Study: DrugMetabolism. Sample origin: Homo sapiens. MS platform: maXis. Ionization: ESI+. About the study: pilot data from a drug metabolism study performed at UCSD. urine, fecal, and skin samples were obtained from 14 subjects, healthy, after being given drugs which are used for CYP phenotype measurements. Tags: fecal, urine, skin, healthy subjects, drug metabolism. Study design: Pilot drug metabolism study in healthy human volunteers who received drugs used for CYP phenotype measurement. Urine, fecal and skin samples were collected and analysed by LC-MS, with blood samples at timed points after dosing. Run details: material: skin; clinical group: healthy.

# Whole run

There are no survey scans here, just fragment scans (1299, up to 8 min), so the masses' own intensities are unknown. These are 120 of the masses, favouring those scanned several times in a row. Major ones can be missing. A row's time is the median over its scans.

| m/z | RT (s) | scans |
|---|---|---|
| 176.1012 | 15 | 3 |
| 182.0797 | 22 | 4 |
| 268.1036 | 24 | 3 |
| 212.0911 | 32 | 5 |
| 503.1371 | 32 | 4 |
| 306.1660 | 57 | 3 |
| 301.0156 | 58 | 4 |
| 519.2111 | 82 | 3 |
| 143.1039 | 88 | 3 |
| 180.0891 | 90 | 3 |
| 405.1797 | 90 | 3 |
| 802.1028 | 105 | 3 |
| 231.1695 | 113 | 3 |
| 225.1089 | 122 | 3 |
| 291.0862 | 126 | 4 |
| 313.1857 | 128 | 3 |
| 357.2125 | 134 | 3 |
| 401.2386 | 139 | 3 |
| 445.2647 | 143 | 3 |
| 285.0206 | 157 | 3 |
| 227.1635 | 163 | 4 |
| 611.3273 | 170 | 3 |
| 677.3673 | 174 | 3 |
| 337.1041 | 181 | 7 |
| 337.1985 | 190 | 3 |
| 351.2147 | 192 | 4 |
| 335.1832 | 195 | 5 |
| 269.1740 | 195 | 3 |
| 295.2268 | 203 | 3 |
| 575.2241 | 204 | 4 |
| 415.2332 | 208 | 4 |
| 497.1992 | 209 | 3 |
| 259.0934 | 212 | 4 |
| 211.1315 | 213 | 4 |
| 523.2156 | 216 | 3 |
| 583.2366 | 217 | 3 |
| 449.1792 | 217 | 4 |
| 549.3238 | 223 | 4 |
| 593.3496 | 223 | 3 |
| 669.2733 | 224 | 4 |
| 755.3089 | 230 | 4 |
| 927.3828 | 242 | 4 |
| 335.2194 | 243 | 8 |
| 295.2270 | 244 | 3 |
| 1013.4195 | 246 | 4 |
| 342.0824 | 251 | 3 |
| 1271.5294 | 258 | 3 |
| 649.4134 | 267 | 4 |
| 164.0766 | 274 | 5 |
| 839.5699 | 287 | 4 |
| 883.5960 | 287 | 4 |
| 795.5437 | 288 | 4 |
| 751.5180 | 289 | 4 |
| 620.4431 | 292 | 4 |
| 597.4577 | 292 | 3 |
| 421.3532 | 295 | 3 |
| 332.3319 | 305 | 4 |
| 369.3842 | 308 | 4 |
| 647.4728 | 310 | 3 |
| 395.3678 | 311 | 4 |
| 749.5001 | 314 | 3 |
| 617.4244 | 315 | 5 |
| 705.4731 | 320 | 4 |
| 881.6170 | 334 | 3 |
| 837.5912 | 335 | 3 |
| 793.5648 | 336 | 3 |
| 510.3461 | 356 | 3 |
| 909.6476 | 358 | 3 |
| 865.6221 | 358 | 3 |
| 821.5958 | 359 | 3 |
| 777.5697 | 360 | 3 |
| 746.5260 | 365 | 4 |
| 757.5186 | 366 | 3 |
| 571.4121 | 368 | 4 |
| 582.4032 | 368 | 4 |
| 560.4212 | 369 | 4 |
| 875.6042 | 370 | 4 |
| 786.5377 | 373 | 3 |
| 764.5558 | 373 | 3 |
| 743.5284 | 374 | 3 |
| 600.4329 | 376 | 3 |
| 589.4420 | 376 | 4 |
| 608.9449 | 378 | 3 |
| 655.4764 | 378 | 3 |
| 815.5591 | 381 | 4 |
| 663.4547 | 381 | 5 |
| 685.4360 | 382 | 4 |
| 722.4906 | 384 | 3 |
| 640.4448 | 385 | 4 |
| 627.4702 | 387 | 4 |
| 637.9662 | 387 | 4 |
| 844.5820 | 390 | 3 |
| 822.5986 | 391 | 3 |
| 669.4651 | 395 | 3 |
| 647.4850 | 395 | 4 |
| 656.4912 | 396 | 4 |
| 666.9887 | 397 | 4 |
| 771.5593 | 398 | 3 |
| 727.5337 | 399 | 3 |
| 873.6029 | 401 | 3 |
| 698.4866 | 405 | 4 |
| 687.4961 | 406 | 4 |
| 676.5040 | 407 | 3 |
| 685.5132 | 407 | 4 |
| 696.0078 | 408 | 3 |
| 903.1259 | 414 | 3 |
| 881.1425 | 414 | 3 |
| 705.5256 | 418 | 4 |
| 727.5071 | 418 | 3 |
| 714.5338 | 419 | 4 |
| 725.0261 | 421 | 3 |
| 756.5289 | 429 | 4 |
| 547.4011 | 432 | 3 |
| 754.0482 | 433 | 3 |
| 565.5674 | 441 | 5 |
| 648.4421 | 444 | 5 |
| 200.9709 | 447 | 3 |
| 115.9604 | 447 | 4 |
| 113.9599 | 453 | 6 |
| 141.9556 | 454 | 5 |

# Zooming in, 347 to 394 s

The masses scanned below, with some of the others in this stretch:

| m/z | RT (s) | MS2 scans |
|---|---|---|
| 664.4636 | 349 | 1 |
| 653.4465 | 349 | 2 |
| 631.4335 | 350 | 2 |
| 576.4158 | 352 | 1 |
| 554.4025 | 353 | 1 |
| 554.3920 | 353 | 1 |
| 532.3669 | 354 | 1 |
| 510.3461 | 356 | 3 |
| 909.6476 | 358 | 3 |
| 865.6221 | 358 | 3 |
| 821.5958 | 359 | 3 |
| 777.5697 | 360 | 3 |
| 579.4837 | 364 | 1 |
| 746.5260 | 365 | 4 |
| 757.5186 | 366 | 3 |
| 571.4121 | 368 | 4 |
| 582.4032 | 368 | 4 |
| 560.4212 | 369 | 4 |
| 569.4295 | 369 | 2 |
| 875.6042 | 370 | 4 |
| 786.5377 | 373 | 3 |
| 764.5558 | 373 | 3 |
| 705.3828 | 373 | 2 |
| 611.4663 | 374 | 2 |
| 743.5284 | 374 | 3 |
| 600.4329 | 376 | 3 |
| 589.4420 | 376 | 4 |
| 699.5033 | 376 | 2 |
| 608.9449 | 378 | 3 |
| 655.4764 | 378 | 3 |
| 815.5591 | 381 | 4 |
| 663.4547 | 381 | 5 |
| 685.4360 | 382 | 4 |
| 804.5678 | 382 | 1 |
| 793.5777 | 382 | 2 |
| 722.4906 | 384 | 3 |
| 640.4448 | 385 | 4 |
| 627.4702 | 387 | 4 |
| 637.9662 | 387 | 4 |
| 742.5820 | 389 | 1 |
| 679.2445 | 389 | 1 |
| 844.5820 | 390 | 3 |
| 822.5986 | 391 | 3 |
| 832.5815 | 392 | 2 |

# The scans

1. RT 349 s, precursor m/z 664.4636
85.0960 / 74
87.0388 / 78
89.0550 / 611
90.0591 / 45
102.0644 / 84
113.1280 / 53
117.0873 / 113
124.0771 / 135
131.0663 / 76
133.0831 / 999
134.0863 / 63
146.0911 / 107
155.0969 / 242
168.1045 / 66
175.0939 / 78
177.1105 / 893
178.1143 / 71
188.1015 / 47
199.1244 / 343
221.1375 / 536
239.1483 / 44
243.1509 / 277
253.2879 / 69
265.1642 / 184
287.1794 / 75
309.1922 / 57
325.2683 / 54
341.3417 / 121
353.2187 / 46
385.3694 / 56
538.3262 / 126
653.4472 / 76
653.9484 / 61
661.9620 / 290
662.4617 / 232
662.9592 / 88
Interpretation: Best ion formula, uncertain: C34H66NO11+. The call may need more than this one scan.

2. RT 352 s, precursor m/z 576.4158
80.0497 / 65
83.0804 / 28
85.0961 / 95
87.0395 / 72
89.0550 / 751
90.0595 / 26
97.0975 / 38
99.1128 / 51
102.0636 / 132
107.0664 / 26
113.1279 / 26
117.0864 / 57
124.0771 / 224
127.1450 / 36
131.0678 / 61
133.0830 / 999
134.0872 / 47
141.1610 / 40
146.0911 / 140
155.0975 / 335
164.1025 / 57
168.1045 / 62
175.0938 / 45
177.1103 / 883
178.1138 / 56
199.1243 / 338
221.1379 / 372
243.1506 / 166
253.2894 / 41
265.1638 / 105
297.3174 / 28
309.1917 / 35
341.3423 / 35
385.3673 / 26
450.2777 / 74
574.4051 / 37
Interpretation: Best ion formula, uncertain: C30H58NO9+. The call may need more than this one scan.

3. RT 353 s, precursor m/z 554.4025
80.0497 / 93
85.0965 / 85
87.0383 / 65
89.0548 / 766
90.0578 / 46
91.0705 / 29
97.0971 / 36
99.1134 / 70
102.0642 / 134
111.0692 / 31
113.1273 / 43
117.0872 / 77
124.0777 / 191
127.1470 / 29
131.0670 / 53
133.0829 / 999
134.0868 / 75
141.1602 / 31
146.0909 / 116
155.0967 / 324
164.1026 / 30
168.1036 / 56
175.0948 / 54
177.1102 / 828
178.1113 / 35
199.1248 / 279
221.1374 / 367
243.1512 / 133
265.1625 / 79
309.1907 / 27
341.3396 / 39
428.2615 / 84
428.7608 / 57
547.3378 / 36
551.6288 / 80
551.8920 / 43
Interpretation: Fragments with one fitting formula: 102.0642 C3H8N3O+, 80.0497 C5H6N+. No formula scored well. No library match.

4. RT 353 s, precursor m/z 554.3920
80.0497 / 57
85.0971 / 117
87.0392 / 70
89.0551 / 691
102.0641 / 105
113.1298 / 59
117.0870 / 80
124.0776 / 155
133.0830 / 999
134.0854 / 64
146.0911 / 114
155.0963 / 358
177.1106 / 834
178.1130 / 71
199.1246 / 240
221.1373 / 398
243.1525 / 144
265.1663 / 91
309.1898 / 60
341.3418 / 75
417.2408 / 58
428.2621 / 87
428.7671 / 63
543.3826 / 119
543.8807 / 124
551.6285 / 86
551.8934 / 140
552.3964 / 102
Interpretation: Fragments with one fitting formula: 102.0641 C3H8N3O+, 80.0497 C5H6N+. No formula scored well. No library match.

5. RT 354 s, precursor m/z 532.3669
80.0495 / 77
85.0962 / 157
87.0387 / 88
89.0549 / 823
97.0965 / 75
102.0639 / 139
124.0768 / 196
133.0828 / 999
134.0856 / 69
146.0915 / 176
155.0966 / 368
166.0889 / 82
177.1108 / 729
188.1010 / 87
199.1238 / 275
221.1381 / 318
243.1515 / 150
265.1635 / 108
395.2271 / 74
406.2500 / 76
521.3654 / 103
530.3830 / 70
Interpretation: Fragments with one fitting formula: 124.0768 C7H10NO+, 80.0495 C5H6N+. No formula scored well. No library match.

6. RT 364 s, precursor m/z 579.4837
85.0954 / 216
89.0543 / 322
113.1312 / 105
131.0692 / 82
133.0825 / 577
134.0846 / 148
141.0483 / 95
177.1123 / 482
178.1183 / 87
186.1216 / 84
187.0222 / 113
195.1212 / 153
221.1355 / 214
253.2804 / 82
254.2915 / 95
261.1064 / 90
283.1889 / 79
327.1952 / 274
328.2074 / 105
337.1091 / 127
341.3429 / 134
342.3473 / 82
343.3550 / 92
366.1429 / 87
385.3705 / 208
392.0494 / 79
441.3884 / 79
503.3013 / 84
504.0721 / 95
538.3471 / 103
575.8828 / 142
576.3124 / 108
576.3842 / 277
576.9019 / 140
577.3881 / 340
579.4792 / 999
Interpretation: Best ion formula, uncertain: C32H67O8+.

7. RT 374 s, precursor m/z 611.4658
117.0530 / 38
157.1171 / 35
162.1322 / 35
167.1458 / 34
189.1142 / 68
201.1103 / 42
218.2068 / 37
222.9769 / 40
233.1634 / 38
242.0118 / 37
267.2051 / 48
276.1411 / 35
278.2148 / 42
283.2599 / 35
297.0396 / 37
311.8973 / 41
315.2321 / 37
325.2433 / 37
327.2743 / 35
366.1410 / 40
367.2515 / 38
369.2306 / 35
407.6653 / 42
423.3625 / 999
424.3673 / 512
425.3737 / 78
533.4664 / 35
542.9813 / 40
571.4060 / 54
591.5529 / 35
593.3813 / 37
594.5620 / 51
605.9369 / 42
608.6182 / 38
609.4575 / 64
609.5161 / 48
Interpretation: Likely formula C39H62O5 ([M+H]+, ion C39H63O5+). Likely class: Prenol lipids. A better scan would help confirm this.
Peak formulas, by exact mass: 201.1103 = C10H17O4+; 423.3625 = C30H47O+; 425.3737 = C30H49O+

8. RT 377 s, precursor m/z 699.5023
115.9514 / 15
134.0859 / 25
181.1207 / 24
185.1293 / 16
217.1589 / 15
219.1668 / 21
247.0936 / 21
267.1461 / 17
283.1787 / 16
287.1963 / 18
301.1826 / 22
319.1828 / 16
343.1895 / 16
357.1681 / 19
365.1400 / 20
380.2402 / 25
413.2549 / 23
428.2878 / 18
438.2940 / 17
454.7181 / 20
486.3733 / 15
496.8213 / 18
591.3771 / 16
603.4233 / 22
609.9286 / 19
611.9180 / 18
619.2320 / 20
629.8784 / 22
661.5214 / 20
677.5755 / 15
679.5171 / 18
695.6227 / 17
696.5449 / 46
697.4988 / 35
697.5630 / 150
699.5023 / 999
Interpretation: Reads as inorganic or metal-containing ion. A better scan would help confirm this.

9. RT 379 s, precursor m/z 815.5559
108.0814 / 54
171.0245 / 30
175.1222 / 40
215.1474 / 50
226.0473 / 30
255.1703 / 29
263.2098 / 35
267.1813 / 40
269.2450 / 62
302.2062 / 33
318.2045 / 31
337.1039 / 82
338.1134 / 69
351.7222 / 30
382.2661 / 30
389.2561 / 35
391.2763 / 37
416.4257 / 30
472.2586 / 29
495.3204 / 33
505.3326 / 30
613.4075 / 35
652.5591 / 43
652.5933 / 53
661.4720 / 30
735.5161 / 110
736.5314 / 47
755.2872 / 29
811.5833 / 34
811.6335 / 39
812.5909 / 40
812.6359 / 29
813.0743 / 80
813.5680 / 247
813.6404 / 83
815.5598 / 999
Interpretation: Best ion formula, uncertain: C46H81NaO8P+. This ion alone may not settle the call.

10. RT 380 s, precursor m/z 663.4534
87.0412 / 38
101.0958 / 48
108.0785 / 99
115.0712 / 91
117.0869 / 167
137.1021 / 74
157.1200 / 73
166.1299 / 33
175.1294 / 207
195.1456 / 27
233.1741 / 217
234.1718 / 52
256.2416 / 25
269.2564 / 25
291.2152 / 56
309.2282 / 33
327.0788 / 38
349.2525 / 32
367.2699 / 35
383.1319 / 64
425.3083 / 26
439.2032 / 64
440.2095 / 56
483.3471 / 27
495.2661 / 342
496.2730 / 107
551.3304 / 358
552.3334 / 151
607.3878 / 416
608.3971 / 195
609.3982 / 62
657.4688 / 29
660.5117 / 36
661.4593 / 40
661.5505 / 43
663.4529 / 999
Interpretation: [M+H]+ of C42H63O4P; best candidate, uncertain: Tris(2,4-di-tert-butylphenyl)phosphate, CC(C)(C)c1ccc(OP(=O)(Oc2ccc(C(C)(C)C)cc2C(C)(C)C)Oc2ccc(C(C)(C)C)cc2C(C)(C)C)c(C(C)(C)C)c1. Likely class: Organic phosphoric acids and derivatives.
Candidates for C42H63O4P [M+H]+, with the chance of each: Tris(2,4-di-tert-butylphenyl)phosphate, CC(C)(C)c1ccc(OP(=O)(Oc2ccc(C(C)(C)C)cc2C(C)(C)C)Oc2ccc(C(C)(C)C)cc2C(C)(C)C)c(C(C)(C)C)c1 52%; tris(2,6-ditert-butylphenyl) phosphate, CC(C)(C)c1cccc(C(C)(C)C)c1OP(=O)(Oc1c(C(C)(C)C)cccc1C(C)(C)C)Oc1c(C(C)(C)C)cccc1C(C)(C)C 5%; something else 43%
Peak formulas, by exact mass: 101.0958 = C6H13O+; 349.2525 = C25H33O+; 439.2032 = C26H32O4P+; 495.2661 = C30H40O4P+; 551.3304 = C34H48O4P+; 607.3878 = C38H56O4P+ loss of C4H8; 663.4529 = C42H64O4P+ precursor

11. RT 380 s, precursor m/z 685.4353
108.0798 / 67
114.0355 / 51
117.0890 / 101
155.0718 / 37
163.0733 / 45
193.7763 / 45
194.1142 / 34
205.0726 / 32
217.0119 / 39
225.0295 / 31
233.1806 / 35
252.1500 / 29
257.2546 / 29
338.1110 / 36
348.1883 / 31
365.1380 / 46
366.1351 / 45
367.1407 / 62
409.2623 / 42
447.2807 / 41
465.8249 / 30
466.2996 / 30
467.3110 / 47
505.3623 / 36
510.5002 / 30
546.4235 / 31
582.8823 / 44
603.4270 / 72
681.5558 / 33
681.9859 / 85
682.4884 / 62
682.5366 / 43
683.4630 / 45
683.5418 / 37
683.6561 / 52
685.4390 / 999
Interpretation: Elutes with scan 10, and together they fit one molecule, C42H63O4P, as [M+H]+ there and [M+Na]+ here. That would make the ion C42H63NaO4P+.

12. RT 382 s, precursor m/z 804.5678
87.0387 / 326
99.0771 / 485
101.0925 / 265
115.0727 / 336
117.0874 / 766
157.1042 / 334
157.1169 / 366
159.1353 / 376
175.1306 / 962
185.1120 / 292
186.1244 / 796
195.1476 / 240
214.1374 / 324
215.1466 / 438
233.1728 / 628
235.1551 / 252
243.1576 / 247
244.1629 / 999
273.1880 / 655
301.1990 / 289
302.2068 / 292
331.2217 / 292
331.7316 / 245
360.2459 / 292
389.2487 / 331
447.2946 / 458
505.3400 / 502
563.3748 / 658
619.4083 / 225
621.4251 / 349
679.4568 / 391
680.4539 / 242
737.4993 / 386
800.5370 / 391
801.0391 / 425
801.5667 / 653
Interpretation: Best ion formula, uncertain: C45H79N3O7P+. This ion alone may not settle the call.
Peak formulas, by exact mass: 195.1476 = C11H19N2O+; 233.1728 = C12H25O4+; 243.1576 = C13H23O4+; 244.1629 = C11H22N3O3+; 447.2946 = C22H44N2O5P+; 563.3748 = C28H56N2O7P+; 619.4083 = C36H60O6P+; 621.4251 = C36H62O6P+; 737.4993 = C44H70N2O5P+

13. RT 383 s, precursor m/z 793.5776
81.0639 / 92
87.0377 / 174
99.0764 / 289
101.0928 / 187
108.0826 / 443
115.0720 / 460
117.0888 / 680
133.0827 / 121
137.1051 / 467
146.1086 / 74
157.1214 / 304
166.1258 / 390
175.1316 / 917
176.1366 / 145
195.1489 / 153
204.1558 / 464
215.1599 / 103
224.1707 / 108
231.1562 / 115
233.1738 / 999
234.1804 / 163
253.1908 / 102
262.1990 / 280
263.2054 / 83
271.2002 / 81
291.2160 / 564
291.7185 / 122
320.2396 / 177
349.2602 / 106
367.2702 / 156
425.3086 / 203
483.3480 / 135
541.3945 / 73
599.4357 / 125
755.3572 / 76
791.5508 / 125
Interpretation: Best ion formula, uncertain: C46H82O8P+. This ion alone may not settle the call.

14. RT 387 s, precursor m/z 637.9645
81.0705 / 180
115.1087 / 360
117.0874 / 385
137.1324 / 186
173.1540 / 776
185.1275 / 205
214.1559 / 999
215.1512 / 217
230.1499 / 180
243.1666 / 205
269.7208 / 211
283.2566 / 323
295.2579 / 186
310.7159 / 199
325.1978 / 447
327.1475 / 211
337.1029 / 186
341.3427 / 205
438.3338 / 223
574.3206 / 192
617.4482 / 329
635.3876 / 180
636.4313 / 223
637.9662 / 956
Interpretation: Fragments with one fitting formula: 137.1324 C10H17+, 81.0705 C6H9+. No formula scored well. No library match.

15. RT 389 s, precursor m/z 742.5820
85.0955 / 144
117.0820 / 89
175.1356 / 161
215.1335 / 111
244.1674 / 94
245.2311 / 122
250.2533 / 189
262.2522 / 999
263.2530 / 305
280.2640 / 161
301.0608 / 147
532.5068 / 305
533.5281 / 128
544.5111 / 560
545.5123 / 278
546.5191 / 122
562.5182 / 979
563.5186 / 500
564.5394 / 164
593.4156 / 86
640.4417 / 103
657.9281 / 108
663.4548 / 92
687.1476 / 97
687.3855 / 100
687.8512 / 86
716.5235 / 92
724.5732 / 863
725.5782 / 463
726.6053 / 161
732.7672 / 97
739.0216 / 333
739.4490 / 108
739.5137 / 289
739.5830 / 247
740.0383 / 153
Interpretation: Likely formula C42H79NO9 ([M+H]+, ion C42H80NO9+). Likely class: Sphingolipids.
Peak formulas, by exact mass: 244.1674 = C16H22NO+; 250.2533 = C17H32N+; 262.2522 = C18H32N+; 280.2640 = C18H34NO+; 532.5068 = C35H66NO2+; 533.5281 = C36H69O2+; 544.5111 = C36H66NO2+; 546.5191 = C36H68NO2+; 562.5182 = C36H68NO3+; 563.5186 = C40H67O+; 724.5732 = C42H78NO8+ loss of H2O

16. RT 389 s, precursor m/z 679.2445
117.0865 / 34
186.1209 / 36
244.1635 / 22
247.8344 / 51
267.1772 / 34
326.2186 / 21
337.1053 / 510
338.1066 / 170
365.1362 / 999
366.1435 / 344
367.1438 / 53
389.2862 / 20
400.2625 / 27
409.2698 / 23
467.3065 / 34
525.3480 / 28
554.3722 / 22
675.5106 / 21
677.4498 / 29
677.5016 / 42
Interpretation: No formula scored well. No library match.

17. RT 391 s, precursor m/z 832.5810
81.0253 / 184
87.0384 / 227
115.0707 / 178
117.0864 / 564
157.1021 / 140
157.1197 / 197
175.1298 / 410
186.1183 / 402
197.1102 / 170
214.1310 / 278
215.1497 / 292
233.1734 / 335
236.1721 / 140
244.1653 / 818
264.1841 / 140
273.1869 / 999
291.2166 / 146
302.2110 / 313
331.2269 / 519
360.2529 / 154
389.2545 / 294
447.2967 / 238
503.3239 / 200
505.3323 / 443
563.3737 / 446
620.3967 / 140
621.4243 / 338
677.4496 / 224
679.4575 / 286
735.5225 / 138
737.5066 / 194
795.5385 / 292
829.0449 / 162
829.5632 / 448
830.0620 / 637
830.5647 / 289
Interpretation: A weak lead: PC 40:7, C48H82NO8P, [M+H]+. A better scan would help confirm this.
Peak formulas, by exact mass: 157.1021 = C12H13+; 233.1734 = C12H25O4+; 291.2166 = C15H31O5+; 302.2110 = C19H28NO2+; 331.2269 = C21H31O3+; 360.2529 = C22H34NO3+; 503.3239 = C30H48O4P+; 563.3737 = C29H56O8P+; 621.4243 = C36H62O6P+; 677.4496 = C39H66O7P+; 737.5066 = C42H74O8P+ loss of C6H9N

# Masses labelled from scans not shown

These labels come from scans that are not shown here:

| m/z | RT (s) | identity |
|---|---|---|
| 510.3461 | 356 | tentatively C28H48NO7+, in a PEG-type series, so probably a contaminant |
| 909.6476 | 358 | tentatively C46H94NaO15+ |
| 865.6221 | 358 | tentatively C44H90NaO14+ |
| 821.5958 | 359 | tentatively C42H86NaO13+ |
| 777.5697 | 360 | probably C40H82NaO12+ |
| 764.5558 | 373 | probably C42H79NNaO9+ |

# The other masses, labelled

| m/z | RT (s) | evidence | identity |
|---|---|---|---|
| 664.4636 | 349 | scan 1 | tentatively C34H66NO11+, in a PEG-type series, so probably a contaminant |
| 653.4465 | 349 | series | likely an ethoxylated polymer, in a series 44.026 Da apart in neutral mass |
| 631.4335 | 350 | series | likely an ethoxylated polymer, in a series 44.026 Da apart in neutral mass |
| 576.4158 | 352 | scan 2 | tentatively C30H58NO9+, in a PEG-type series, so probably a contaminant |
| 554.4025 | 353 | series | likely an ethoxylated polymer, in a series 44.026 Da apart in neutral mass |
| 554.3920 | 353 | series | likely an ethoxylated polymer, in a series 44.026 Da apart in neutral mass |
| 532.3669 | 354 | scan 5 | unknown |
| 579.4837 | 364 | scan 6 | tentatively C32H67O8+ |
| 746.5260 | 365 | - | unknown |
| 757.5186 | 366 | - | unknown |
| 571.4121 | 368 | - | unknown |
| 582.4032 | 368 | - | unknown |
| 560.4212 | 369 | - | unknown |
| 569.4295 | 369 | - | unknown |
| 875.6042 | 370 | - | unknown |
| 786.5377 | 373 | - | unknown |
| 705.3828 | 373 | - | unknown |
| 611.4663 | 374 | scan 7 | probably C39H62O5 [M+H]+ |
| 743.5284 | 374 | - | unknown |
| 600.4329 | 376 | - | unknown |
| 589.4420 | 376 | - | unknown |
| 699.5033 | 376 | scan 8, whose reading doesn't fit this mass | unknown |
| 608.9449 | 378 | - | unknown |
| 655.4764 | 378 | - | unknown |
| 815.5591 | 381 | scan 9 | tentatively C46H81NaO8P+ |
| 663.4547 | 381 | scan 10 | tentatively Tris(2,4-di-tert-butylphenyl)phosphate, C42H63O4P [M+H]+, usually a lab contaminant |
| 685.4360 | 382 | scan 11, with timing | probably [M+Na]+ of the molecule that gives 663.4547 (tentatively Tris(2,4-di-tert-butylphenyl)phosphate), usually a lab contaminant |
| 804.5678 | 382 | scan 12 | tentatively C45H79N3O7P+ |
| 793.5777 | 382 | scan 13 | tentatively C46H82O8P+ |
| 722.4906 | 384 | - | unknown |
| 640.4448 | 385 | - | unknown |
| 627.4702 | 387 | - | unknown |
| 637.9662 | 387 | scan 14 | unknown |
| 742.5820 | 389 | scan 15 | probably C42H79NO9 [M+H]+ |
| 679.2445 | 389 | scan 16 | unknown |
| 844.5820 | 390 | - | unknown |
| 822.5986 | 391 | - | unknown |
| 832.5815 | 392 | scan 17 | tentatively PC 40:7, C48H82NO8P [M+H]+ |

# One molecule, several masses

- At 381 s, 2 masses probably come from one molecule, tentatively Tris(2,4-di-tert-butylphenyl)phosphate (C42H63O4P), usually a lab contaminant: 663.4547 [M+H]+ and 685.4360 [M+Na]+.